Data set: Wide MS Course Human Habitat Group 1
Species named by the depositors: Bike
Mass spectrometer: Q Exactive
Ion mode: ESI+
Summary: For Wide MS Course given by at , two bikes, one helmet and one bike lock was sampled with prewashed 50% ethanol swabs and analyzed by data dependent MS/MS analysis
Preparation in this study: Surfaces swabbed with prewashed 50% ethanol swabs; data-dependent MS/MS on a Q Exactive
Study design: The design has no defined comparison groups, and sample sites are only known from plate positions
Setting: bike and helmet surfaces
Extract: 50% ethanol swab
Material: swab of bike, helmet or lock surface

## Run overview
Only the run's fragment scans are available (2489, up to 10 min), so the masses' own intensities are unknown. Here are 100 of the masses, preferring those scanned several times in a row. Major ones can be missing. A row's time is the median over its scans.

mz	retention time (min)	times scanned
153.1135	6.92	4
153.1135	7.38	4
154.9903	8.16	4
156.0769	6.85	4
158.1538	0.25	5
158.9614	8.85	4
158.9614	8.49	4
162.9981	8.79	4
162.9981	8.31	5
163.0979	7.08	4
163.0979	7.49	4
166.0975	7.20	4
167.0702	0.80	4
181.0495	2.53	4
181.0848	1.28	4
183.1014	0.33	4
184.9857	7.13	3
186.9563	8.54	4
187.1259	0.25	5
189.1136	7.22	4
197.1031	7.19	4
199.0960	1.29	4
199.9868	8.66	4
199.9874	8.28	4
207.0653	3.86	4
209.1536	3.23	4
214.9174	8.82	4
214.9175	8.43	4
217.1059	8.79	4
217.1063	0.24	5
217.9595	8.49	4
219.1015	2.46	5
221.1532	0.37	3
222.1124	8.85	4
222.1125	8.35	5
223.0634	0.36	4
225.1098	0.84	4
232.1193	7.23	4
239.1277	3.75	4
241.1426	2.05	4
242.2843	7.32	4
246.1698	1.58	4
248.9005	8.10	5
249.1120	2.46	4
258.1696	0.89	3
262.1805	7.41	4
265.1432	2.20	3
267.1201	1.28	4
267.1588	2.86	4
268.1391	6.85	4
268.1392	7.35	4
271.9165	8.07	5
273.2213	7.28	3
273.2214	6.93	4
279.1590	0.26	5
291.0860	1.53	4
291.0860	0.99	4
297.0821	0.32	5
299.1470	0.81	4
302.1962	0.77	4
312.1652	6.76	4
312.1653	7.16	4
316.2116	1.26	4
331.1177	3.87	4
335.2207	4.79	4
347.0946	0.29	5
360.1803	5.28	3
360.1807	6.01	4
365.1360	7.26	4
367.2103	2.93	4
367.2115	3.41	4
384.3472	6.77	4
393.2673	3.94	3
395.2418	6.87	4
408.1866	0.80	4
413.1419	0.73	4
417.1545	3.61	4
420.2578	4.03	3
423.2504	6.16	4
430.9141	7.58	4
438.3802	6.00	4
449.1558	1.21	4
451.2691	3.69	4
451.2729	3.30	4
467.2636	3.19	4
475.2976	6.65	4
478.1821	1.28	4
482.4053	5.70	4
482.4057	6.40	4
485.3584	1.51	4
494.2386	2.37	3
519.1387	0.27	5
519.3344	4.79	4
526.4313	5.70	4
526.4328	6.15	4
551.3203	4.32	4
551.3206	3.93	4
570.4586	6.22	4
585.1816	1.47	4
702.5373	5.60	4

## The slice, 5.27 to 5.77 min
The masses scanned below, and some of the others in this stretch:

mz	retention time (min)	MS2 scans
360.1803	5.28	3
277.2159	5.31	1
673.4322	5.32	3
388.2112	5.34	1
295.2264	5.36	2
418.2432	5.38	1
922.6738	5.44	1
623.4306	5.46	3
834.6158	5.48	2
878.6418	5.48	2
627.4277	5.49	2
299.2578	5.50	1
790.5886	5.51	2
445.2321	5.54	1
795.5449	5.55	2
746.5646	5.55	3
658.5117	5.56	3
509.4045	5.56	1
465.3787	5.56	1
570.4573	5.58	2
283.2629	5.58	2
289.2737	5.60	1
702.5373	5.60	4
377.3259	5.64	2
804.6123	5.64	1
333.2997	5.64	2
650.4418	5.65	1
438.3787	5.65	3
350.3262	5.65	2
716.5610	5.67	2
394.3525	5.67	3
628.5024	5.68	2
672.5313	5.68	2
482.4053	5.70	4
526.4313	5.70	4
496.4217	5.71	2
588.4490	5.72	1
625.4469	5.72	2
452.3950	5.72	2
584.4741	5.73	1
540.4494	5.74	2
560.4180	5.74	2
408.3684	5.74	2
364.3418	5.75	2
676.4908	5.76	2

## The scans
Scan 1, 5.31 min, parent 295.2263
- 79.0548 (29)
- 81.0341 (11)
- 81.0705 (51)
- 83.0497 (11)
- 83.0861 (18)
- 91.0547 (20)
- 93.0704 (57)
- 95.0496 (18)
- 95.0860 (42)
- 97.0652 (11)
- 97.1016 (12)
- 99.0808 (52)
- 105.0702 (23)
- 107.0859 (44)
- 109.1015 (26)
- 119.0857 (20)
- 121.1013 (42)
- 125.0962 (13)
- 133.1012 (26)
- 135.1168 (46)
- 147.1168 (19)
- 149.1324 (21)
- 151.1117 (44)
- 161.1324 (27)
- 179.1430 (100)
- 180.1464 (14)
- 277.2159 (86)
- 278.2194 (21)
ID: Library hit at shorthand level: FA 18:3;O | C18H30O3 | [M+H]+. The places of the oxygens and of any double bond are not determined. Belongs to fatty acid.
Annotated peaks:
m/z 79.0548 C6H7+
m/z 81.0705 C6H9+
m/z 83.0861 C6H11+
m/z 91.0547 C7H7+
m/z 93.0704 C7H9+
m/z 95.0860 C7H11+
m/z 97.0652 C6H9O+ loss of C12H22O2
m/z 97.1016 C7H13+ loss of C11H18O3
m/z 99.0808 C6H11O+ loss of C12H20O2
m/z 105.0702 C8H9+ loss of C10H22O3
m/z 107.0859 C8H11+ loss of C10H20O3
m/z 109.1015 C8H13+ loss of C10H18O3
m/z 119.0857 C9H11+ loss of C9H20O3
m/z 135.1168 C10H15+ loss of C8H16O3
m/z 147.1168 C11H15+ loss of C7H16O3
m/z 149.1324 C11H17+ loss of C7H14O3
m/z 151.1117 C10H15O+ loss of C8H16O2
m/z 161.1324 C12H17+ loss of C6H14O3
m/z 179.1430 C12H19O+ loss of C6H12O2
m/z 277.2159 C18H29O2+ loss of H2O

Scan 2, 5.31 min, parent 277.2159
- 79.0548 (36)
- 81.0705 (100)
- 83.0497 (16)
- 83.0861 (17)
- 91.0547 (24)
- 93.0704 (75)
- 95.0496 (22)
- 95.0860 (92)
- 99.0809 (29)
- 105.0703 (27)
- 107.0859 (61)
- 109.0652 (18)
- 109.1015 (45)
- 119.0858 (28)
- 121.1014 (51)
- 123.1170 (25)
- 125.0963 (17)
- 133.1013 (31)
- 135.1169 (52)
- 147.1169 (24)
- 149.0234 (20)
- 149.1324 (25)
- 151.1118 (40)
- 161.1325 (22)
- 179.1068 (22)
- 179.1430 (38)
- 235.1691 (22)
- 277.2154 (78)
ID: Elutes with scan 1, and the two masses fit one molecule, C18H30O3, as [M+H]+ there and [M+H-H2O]+ here. The ion is then C18H29O2+.
Annotated peaks:
m/z 79.0548 C6H7+ loss of C12H22O2
m/z 81.0705 C6H9+ loss of C12H20O2
m/z 83.0497 C5H7O+ loss of C13H22O
m/z 83.0861 C6H11+ loss of C12H18O2
m/z 91.0547 C7H7+ loss of C11H22O2
m/z 93.0704 C7H9+ loss of C11H20O2
m/z 95.0496 C6H7O+ loss of C12H22O
m/z 95.0860 C7H11+ loss of C11H18O2
m/z 99.0809 C6H11O+ loss of C12H18O
m/z 105.0703 C8H9+ loss of C10H20O2
m/z 107.0859 C8H11+ loss of C10H18O2
m/z 109.0652 C7H9O+ loss of C11H20O
m/z 109.1015 C8H13+ loss of C10H16O2
m/z 119.0858 C9H11+ loss of C9H18O2
m/z 123.1170 C9H15+ loss of C9H14O2
m/z 135.1169 C10H15+ loss of C8H14O2
m/z 147.1169 C11H15+ loss of C7H14O2
m/z 149.1324 C11H17+ loss of C7H12O2
m/z 151.1118 C10H15O+ loss of C8H14O
m/z 161.1325 C12H17+ loss of C6H12O2
m/z 179.1068 C11H15O2+ loss of C7H14
m/z 179.1430 C12H19O+ loss of C6H10O
m/z 235.1691 C15H23O2+ loss of C3H6
m/z 277.2154 C18H29O2+ precursor

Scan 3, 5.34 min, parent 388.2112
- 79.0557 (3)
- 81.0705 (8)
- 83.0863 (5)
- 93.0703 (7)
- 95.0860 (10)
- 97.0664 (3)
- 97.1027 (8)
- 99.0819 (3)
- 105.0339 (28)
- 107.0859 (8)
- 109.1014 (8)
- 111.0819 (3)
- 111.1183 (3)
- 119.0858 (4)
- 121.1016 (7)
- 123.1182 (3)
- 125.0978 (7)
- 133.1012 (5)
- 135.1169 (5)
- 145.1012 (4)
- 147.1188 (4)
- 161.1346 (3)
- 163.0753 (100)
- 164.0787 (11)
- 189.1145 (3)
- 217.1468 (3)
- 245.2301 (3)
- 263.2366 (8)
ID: Ion formula C22H30NO5+; adduct and structure open. (p = 0.98).
Annotated peaks:
m/z 81.0705 C6H9+
m/z 83.0863 C6H11+
m/z 93.0703 C7H9+
m/z 95.0860 C7H11+
m/z 105.0339 C7H5O+
m/z 107.0859 C8H11+
m/z 109.1014 C8H13+
m/z 119.0858 C9H11+
m/z 135.1169 C10H15+
m/z 163.0753 C10H11O2+

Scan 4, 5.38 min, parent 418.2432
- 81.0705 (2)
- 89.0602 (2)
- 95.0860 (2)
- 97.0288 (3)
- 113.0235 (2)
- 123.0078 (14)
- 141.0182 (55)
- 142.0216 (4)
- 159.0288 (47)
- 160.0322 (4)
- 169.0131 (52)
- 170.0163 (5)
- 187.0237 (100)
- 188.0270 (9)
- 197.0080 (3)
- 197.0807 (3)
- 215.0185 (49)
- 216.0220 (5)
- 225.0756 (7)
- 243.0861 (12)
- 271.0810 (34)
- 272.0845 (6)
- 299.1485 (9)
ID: Likely formula C20H32O8 ([M+NH4]+, ion C20H36NO8+). (p = 0.98). Likely class: Carboxylic acids and derivatives.
Annotated peaks:
m/z 141.0182 C6H5O4+
m/z 159.0288 C6H7O5+
m/z 169.0131 C7H5O5+
m/z 187.0237 C7H7O6+
m/z 215.0185 C8H7O7+
m/z 225.0756 C11H13O5+
m/z 243.0861 C11H15O6+ loss of C9H21NO2
m/z 299.1485 C15H23O6+ loss of C5H13NO2

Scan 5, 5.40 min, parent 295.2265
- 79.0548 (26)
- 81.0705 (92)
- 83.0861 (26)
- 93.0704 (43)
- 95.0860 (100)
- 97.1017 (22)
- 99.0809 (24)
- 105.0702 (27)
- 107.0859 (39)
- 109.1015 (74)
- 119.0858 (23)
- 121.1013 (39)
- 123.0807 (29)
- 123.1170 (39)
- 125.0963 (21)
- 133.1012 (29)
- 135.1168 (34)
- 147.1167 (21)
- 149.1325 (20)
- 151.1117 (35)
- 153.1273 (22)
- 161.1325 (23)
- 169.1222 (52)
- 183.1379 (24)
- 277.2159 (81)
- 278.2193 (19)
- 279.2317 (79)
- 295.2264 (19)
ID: Likely formula C18H30O3 ([M+H]+, ion C18H31O3+). (p = 0.88).
Annotated peaks:
m/z 79.0548 C6H7+
m/z 81.0705 C6H9+
m/z 83.0861 C6H11+
m/z 93.0704 C7H9+
m/z 95.0860 C7H11+
m/z 97.1017 C7H13+ loss of C11H18O3
m/z 99.0809 C6H11O+ loss of C12H20O2
m/z 105.0702 C8H9+ loss of C10H22O3
m/z 107.0859 C8H11+ loss of C10H20O3
m/z 109.1015 C8H13+ loss of C10H18O3
m/z 119.0858 C9H11+ loss of C9H20O3
m/z 123.1170 C9H15+ loss of C9H16O3
m/z 135.1168 C10H15+ loss of C8H16O3
m/z 147.1167 C11H15+ loss of C7H16O3
m/z 149.1325 C11H17+ loss of C7H14O3
m/z 151.1117 C10H15O+ loss of C8H16O2
m/z 153.1273 C10H17O+ loss of C8H14O2
m/z 161.1325 C12H17+ loss of C6H14O3
m/z 169.1222 C10H17O2+ loss of C8H14O
m/z 183.1379 C11H19O2+ loss of C7H12O
m/z 277.2159 C18H29O2+ loss of H2O
m/z 295.2264 C18H31O3+ precursor

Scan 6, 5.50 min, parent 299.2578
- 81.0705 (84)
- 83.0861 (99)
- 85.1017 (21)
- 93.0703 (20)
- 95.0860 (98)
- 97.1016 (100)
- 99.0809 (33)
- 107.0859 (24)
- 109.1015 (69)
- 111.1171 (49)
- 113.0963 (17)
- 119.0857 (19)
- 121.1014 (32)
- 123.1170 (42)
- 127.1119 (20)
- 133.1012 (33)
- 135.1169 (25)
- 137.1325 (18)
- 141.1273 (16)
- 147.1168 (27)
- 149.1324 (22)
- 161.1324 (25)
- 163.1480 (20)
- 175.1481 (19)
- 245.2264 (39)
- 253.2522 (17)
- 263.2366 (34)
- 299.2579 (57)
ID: Ion formula C18H35O3+; adduct and structure open. (p = 1.00).
Annotated peaks:
m/z 81.0705 C6H9+
m/z 83.0861 C6H11+
m/z 85.1017 C6H13+
m/z 93.0703 C7H9+
m/z 95.0860 C7H11+
m/z 97.1016 C7H13+
m/z 99.0809 C6H11O+
m/z 107.0859 C8H11+
m/z 109.1015 C8H13+ loss of C10H22O3
m/z 111.1171 C8H15+ loss of C10H20O3
m/z 113.0963 C7H13O+ loss of C11H22O2
m/z 119.0857 C9H11+
m/z 123.1170 C9H15+ loss of C9H20O3
m/z 127.1119 C8H15O+ loss of C10H20O2
m/z 135.1169 C10H15+
m/z 137.1325 C10H17+ loss of C8H18O3
m/z 141.1273 C9H17O+ loss of C9H18O2
m/z 147.1168 C11H15+
m/z 149.1324 C11H17+
m/z 161.1324 C12H17+
m/z 163.1480 C12H19+
m/z 245.2264 C18H29+ loss of 3 H2O
m/z 253.2522 C17H33O+ loss of CH2O2
m/z 263.2366 C18H31O+ loss of 2 H2O
m/z 299.2579 C18H35O3+ precursor

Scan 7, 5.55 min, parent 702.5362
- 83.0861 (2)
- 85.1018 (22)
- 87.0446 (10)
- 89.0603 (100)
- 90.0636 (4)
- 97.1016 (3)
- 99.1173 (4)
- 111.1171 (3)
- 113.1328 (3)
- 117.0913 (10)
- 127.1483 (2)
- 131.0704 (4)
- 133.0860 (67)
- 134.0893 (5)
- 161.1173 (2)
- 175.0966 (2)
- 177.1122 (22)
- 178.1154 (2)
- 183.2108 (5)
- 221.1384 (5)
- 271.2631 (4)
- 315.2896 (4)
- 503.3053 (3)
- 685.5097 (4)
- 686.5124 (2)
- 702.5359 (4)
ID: Likely formula C35H72O12 ([M+NH4]+, ion C35H76NO12+). (p = 0.92). Likely class: Organooxygen compounds.
Annotated peaks:
m/z 85.1018 C6H13+
m/z 87.0446 C4H7O2+
m/z 89.0603 C4H9O2+
m/z 99.1173 C7H15+
m/z 117.0913 C6H13O2+
m/z 177.1122 C8H17O4+
m/z 183.2108 C13H27+
m/z 221.1384 C10H21O5+
m/z 315.2896 C19H39O3+
m/z 685.5097 C35H73O12+ loss of NH3
m/z 702.5359 C35H76NO12+ precursor

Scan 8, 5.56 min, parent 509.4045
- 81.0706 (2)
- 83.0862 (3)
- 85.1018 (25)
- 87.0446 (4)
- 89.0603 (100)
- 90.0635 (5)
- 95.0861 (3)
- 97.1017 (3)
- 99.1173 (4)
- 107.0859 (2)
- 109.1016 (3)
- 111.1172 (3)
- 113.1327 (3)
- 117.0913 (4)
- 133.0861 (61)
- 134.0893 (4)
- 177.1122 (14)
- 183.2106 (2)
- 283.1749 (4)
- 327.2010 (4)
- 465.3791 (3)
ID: Likely formula C27H56O8 ([M+H]+, ion C27H57O8+). (p = 0.99). Likely class: Organooxygen compounds.
Chance of each structure for C27H56O8 [M+H]+:
CCCCCCCCCCCCCOCCOCCOCCOCCOCCOCCOCCO 0.13
CC(C)CCCCCCCCCCOCCOCCOCCOCCOCCOCCOCCO 0.09
not listed 0.78
Annotated peaks:
m/z 85.1018 C6H13+
m/z 117.0913 C6H13O2+
m/z 327.2010 C14H31O8+ loss of C13H26

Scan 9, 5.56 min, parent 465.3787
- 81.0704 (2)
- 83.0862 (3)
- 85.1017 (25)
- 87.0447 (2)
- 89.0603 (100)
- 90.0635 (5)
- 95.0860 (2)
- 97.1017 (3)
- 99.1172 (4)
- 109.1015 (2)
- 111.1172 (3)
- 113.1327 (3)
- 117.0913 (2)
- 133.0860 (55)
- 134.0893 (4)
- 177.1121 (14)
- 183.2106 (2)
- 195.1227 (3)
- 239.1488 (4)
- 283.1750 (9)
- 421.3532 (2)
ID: Likely formula C25H52O7 ([M+H]+, ion C25H53O7+). (p = 0.99). Likely class: Organooxygen compounds.
Annotated peaks:
m/z 85.1017 C6H13+
m/z 283.1750 C12H27O7+ loss of C13H26

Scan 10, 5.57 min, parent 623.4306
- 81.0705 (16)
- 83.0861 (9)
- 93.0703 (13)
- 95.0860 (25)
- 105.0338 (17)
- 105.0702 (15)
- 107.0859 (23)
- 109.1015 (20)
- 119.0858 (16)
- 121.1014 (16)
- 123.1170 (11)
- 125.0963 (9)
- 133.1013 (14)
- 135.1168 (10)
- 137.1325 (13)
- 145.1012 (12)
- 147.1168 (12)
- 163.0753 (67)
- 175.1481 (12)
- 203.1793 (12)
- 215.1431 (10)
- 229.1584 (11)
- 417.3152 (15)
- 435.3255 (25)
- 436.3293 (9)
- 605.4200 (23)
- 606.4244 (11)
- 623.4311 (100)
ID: Ion formula C39H59O6+; adduct and structure open. (p = 0.96).
Annotated peaks:
m/z 81.0705 C6H9+
m/z 83.0861 C6H11+
m/z 93.0703 C7H9+
m/z 95.0860 C7H11+
m/z 105.0338 C7H5O+
m/z 105.0702 C8H9+
m/z 107.0859 C8H11+
m/z 109.1015 C8H13+
m/z 119.0858 C9H11+
m/z 123.1170 C9H15+
m/z 135.1168 C10H15+
m/z 137.1325 C10H17+
m/z 145.1012 C11H13+
m/z 147.1168 C11H15+
m/z 163.0753 C10H11O2+
m/z 175.1481 C13H19+
m/z 203.1793 C15H23+
m/z 215.1431 C15H19O+
m/z 229.1584 C16H21O+
m/z 417.3152 C30H41O+
m/z 435.3255 C30H43O2+ loss of C9H16O4
m/z 605.4200 C39H57O5+ loss of H2O
m/z 623.4311 C39H59O6+ precursor

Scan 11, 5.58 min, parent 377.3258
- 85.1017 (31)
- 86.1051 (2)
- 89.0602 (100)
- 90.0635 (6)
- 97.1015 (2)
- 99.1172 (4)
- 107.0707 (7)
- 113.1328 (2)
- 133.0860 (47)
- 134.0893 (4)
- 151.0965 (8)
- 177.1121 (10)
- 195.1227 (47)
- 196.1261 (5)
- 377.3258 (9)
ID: Ion formula C21H45O5+; adduct and structure open. (p = 1.00). Likely class: Organooxygen compounds.
Annotated peaks:
m/z 85.1017 C6H13+
m/z 107.0707 C4H11O3+
m/z 151.0965 C6H15O4+
m/z 195.1227 C8H19O5+ loss of C13H26
m/z 377.3258 C21H45O5+ precursor

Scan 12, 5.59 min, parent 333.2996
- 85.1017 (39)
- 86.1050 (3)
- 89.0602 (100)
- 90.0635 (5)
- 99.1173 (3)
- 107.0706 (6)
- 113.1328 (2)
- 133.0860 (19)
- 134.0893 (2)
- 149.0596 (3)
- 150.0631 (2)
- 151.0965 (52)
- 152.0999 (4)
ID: Ion formula C19H41O4+; adduct and structure open. (p = 1.00). Likely class: Organooxygen compounds.
Annotated peaks:
m/z 85.1017 C6H13+
m/z 107.0706 C4H11O3+
m/z 151.0965 C6H15O4+ loss of C13H26

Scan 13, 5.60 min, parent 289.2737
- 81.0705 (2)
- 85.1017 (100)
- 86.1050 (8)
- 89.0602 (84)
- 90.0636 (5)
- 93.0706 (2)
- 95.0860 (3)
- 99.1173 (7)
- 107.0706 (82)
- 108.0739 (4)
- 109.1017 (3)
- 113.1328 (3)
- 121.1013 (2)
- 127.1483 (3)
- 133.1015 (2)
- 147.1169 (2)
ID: Likely formula C17H36O3 ([M+H]+, ion C17H37O3+). (p = 1.00).
Chance of each structure for C17H36O3 [M+H]+:
2-(2-tridecoxyethoxy)ethanol, CCCCCCCCCCCCCOCCOCCO 0.10
not listed 0.90
Annotated peaks:
m/z 85.1017 C6H13+
m/z 99.1173 C7H15+ loss of C10H22O3
m/z 107.0706 C4H11O3+ loss of C13H26

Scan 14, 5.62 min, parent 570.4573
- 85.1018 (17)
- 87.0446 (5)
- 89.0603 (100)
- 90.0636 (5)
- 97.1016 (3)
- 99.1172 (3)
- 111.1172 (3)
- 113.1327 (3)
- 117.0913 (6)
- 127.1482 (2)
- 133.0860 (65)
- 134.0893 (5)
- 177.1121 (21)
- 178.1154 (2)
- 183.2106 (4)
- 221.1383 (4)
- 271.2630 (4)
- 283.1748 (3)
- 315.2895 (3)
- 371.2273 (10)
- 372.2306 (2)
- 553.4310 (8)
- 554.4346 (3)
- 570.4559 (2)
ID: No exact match. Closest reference: Polidocanol, CCCCCCCCCCCCOCCOCCOCCOCCOCCOCCOCCOCCOCCO ([M+NH4]+ 600.4681), shifted by -30.0106 (-CH2O). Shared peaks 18, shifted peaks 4. So [M+NH4]+ of C29H60O9. The formula is firmer than the structure.
Annotated peaks:
m/z 85.1018 C6H13+
m/z 87.0446 C4H7O2+
m/z 89.0603 C4H9O2+
m/z 97.1016 C7H13+
m/z 99.1172 C7H15+
m/z 111.1172 C8H15+
m/z 113.1327 C8H17+
m/z 117.0913 C6H13O2+
m/z 127.1482 C9H19+
m/z 177.1121 C8H17O4+
m/z 183.2106 C13H27+
m/z 221.1383 C10H21O5+
m/z 271.2630 C17H35O2+
m/z 283.1748 C12H27O7+
m/z 371.2273 C16H35O9+ loss of C13H29N
m/z 553.4310 C29H61O9+ loss of NH3
m/z 570.4559 C29H64NO9+ precursor

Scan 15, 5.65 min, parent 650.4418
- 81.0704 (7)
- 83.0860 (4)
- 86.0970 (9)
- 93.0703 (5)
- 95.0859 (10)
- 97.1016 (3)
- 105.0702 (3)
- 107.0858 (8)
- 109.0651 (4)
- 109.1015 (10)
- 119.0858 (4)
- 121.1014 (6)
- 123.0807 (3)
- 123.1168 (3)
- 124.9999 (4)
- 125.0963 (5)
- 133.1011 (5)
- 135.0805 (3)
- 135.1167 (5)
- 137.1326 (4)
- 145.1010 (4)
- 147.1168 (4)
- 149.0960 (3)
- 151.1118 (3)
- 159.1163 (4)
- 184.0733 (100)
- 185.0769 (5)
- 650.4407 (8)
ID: Ion formula C33H65NO9P+; adduct and structure open. (p = 0.92). Likely class: Glycerophospholipids.
Annotated peaks:
m/z 81.0704 C6H9+
m/z 86.0970 C5H12N+
m/z 93.0703 C7H9+
m/z 95.0859 C7H11+
m/z 107.0858 C8H11+
m/z 109.1015 C8H13+
m/z 119.0858 C9H11+
m/z 124.9999 C2H6O4P+
m/z 135.1167 C10H15+
m/z 145.1010 C11H13+
m/z 147.1168 C11H15+
m/z 184.0733 C5H15NO4P+
m/z 650.4407 C33H65NO9P+ precursor

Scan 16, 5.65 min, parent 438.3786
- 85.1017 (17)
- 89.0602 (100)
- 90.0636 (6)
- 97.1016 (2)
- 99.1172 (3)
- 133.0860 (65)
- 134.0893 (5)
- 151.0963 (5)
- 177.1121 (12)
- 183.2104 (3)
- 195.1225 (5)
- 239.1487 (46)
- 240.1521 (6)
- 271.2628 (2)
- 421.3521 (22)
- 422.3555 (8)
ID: Likely formula C23H48O6 ([M+NH4]+, ion C23H52NO6+). (p = 0.99). Likely class: Organooxygen compounds.
Annotated peaks:
m/z 85.1017 C6H13+
m/z 151.0963 C6H15O4+
m/z 195.1225 C8H19O5+
m/z 239.1487 C10H23O6+ loss of C13H29N
m/z 421.3521 C23H49O6+ loss of NH3

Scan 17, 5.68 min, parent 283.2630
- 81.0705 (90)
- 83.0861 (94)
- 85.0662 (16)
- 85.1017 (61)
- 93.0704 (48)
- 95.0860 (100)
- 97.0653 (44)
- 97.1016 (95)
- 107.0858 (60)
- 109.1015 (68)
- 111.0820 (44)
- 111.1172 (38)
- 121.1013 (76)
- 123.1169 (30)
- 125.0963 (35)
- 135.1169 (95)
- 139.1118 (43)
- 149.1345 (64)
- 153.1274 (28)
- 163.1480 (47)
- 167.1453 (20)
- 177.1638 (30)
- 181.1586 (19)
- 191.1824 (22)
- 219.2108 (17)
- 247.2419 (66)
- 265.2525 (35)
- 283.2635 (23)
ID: Ion formula C18H35O2+; adduct and structure open. (p = 1.00).
Annotated peaks:
m/z 81.0705 C6H9+
m/z 83.0861 C6H11+
m/z 85.1017 C6H13+ loss of C12H22O2
m/z 93.0704 C7H9+
m/z 95.0860 C7H11+ loss of C11H24O2
m/z 97.0653 C6H9O+ loss of C12H26O
m/z 97.1016 C7H13+ loss of C11H22O2
m/z 107.0858 C8H11+
m/z 109.1015 C8H13+ loss of C10H22O2
m/z 111.1172 C8H15+ loss of C10H20O2
m/z 123.1169 C9H15+ loss of C9H20O2
m/z 135.1169 C10H15+
m/z 139.1118 C9H15O+ loss of C9H20O
m/z 153.1274 C10H17O+ loss of C8H18O
m/z 181.1586 C12H21O+ loss of C6H14O
m/z 219.2108 C16H27+
m/z 247.2419 C18H31+ loss of 2 H2O
m/z 265.2525 C18H33O+ loss of H2O
m/z 283.2635 C18H35O2+ precursor

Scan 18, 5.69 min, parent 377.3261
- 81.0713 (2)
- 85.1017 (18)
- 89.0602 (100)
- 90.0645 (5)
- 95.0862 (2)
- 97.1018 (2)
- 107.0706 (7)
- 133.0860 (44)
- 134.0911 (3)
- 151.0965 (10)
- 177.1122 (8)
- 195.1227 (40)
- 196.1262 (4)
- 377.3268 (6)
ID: Likely formula C21H44O5 ([M+H]+, ion C21H45O5+). (p = 0.99). Likely class: Organooxygen compounds.
Chance of each structure for C21H44O5 [M+H]+:
2-[2-[2-(2-tridecoxyethoxy)ethoxy]ethoxy]ethanol, CCCCCCCCCCCCCOCCOCCOCCOCCO 0.43
2-[2-[2-[2-(11-methyldodecoxy)ethoxy]ethoxy]ethoxy]ethanol, CC(C)CCCCCCCCCCOCCOCCOCCOCCO 0.05
not listed 0.52
Annotated peaks:
m/z 85.1017 C6H13+
m/z 107.0706 C4H11O3+
m/z 151.0965 C6H15O4+
m/z 195.1227 C8H19O5+ loss of C13H26
m/z 377.3268 C21H45O5+ precursor

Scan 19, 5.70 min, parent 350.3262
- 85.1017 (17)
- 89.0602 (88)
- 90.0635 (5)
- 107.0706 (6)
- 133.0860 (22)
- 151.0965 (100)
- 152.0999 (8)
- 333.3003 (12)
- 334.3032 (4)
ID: [M+NH4]+ of C19H40O4; a weak lead is 2-[2-(2-tridecoxyethoxy)ethoxy]ethanol, CCCCCCCCCCCCCOCCOCCOCCO or something close to it. (p = 0.57). Likely class: Organooxygen compounds.
Annotated peaks:
m/z 85.1017 C6H13+
m/z 107.0706 C4H11O3+
m/z 151.0965 C6H15O4+ loss of C13H29N
m/z 333.3003 C19H41O4+ loss of NH3

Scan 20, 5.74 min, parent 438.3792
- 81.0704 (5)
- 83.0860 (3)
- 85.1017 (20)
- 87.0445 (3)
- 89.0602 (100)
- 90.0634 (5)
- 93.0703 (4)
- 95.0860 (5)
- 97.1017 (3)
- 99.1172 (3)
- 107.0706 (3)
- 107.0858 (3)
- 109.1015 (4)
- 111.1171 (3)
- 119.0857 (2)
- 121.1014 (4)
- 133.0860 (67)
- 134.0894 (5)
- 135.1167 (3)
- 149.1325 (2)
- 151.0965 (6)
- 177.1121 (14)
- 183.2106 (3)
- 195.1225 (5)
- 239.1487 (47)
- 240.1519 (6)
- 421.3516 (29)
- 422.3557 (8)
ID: Likely formula C23H48O6 ([M+NH4]+, ion C23H52NO6+). (p = 0.99). Likely class: Organooxygen compounds.
Annotated peaks:
m/z 81.0704 C6H9+
m/z 85.1017 C6H13+
m/z 93.0703 C7H9+
m/z 95.0860 C7H11+
m/z 109.1015 C8H13+
m/z 151.0965 C6H15O4+
m/z 195.1225 C8H19O5+
m/z 239.1487 C10H23O6+ loss of C13H29N
m/z 421.3516 C23H49O6+ loss of NH3

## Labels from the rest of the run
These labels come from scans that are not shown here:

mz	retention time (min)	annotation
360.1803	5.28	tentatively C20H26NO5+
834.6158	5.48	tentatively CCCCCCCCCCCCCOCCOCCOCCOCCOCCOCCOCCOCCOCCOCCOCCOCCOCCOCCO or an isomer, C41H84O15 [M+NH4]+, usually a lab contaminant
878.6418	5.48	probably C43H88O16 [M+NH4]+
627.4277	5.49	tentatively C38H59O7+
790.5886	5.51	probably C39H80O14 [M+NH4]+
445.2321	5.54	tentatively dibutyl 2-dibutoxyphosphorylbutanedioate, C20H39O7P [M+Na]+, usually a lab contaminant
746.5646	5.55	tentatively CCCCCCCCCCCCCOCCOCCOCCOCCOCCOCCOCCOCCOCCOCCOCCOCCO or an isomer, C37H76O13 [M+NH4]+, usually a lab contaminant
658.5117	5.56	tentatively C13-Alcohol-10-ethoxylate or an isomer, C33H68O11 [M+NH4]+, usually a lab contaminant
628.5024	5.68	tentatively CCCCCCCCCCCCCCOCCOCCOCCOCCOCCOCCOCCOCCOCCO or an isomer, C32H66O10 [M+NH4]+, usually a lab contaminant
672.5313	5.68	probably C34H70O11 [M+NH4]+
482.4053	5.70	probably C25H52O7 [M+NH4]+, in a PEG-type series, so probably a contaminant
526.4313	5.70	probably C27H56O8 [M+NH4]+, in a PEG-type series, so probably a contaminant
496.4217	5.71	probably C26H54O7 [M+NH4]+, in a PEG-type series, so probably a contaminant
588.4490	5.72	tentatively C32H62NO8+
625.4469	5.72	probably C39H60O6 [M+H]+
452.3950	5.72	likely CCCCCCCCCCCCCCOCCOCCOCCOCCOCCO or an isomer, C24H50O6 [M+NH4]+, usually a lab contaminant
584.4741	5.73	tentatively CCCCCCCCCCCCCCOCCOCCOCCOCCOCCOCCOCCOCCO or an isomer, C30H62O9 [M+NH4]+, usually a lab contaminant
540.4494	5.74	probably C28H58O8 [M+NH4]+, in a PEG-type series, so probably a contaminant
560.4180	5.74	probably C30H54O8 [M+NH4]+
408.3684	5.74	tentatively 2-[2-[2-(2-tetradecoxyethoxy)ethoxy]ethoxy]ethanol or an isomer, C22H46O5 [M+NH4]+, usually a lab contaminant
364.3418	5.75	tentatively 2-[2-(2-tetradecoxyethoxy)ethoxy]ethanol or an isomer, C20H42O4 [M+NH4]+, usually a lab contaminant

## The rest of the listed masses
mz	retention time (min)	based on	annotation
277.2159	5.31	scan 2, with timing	probably [M+H-H2O]+ of the molecule that gives 295.2264 (putatively FA 18:3;O)
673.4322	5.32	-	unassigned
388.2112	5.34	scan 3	C22H30NO5+
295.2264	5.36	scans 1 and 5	putatively FA 18:3;O, C18H30O3 [M+H]+
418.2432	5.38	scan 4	probably C20H32O8 [M+NH4]+
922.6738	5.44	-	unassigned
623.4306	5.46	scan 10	C39H59O6+
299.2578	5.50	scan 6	C18H35O3+
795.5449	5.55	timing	probably [M+Na]+ of the molecule that gives 790.5886 (C39H80O14)
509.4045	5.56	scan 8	probably C27H56O8 [M+H]+, in a PEG-type series, so probably a contaminant
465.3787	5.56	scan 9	probably C25H52O7 [M+H]+, in a PEG-type series, so probably a contaminant
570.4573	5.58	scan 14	probably C29H60O9 [M+NH4]+, in a PEG-type series, so probably a contaminant
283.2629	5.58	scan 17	C18H35O2+
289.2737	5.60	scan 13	probably C17H36O3 [M+H]+, in a PEG-type series, so probably a contaminant
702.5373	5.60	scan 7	probably C35H72O12 [M+NH4]+
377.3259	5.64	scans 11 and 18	probably C21H44O5 [M+H]+, in a PEG-type series, so probably a contaminant
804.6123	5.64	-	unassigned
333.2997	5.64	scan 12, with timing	probably [M+H]+ of the molecule that gives 350.3262 (tentatively 2-[2-(2-tridecoxyethoxy)ethoxy]ethanol or an isomer), usually a lab contaminant
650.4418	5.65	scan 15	C33H65NO9P+
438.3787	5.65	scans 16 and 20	probably C23H48O6 [M+NH4]+, in a PEG-type series, so probably a contaminant
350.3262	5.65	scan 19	tentatively 2-[2-(2-tridecoxyethoxy)ethoxy]ethanol or an isomer, C19H40O4 [M+NH4]+, usually a lab contaminant
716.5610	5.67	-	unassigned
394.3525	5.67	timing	probably [M+NH4]+ of the molecule that gives 377.3259 (C21H44O5), in a PEG-type series, so probably a contaminant
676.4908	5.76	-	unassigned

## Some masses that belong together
- At 5.36 min, 2 masses probably come from one molecule, putatively FA 18:3;O (C18H30O3): 295.2264 [M+H]+ and 277.2159 [M+H-H2O]+.
- At 5.51 min, 2 masses probably come from one molecule, C39H80O14: 790.5886 [M+NH4]+ and 795.5449 [M+Na]+.
- At 5.64 min, 2 masses probably come from one molecule, C21H44O5, in a PEG-type series, so probably a contaminant: 377.3259 [M+H]+ and 394.3525 [M+NH4]+.
- At 5.65 min, 2 masses probably come from one molecule, tentatively 2-[2-(2-tridecoxyethoxy)ethoxy]ethanol or an isomer (C19H40O4), usually a lab contaminant: 350.3262 [M+NH4]+ and 333.2997 [M+H]+.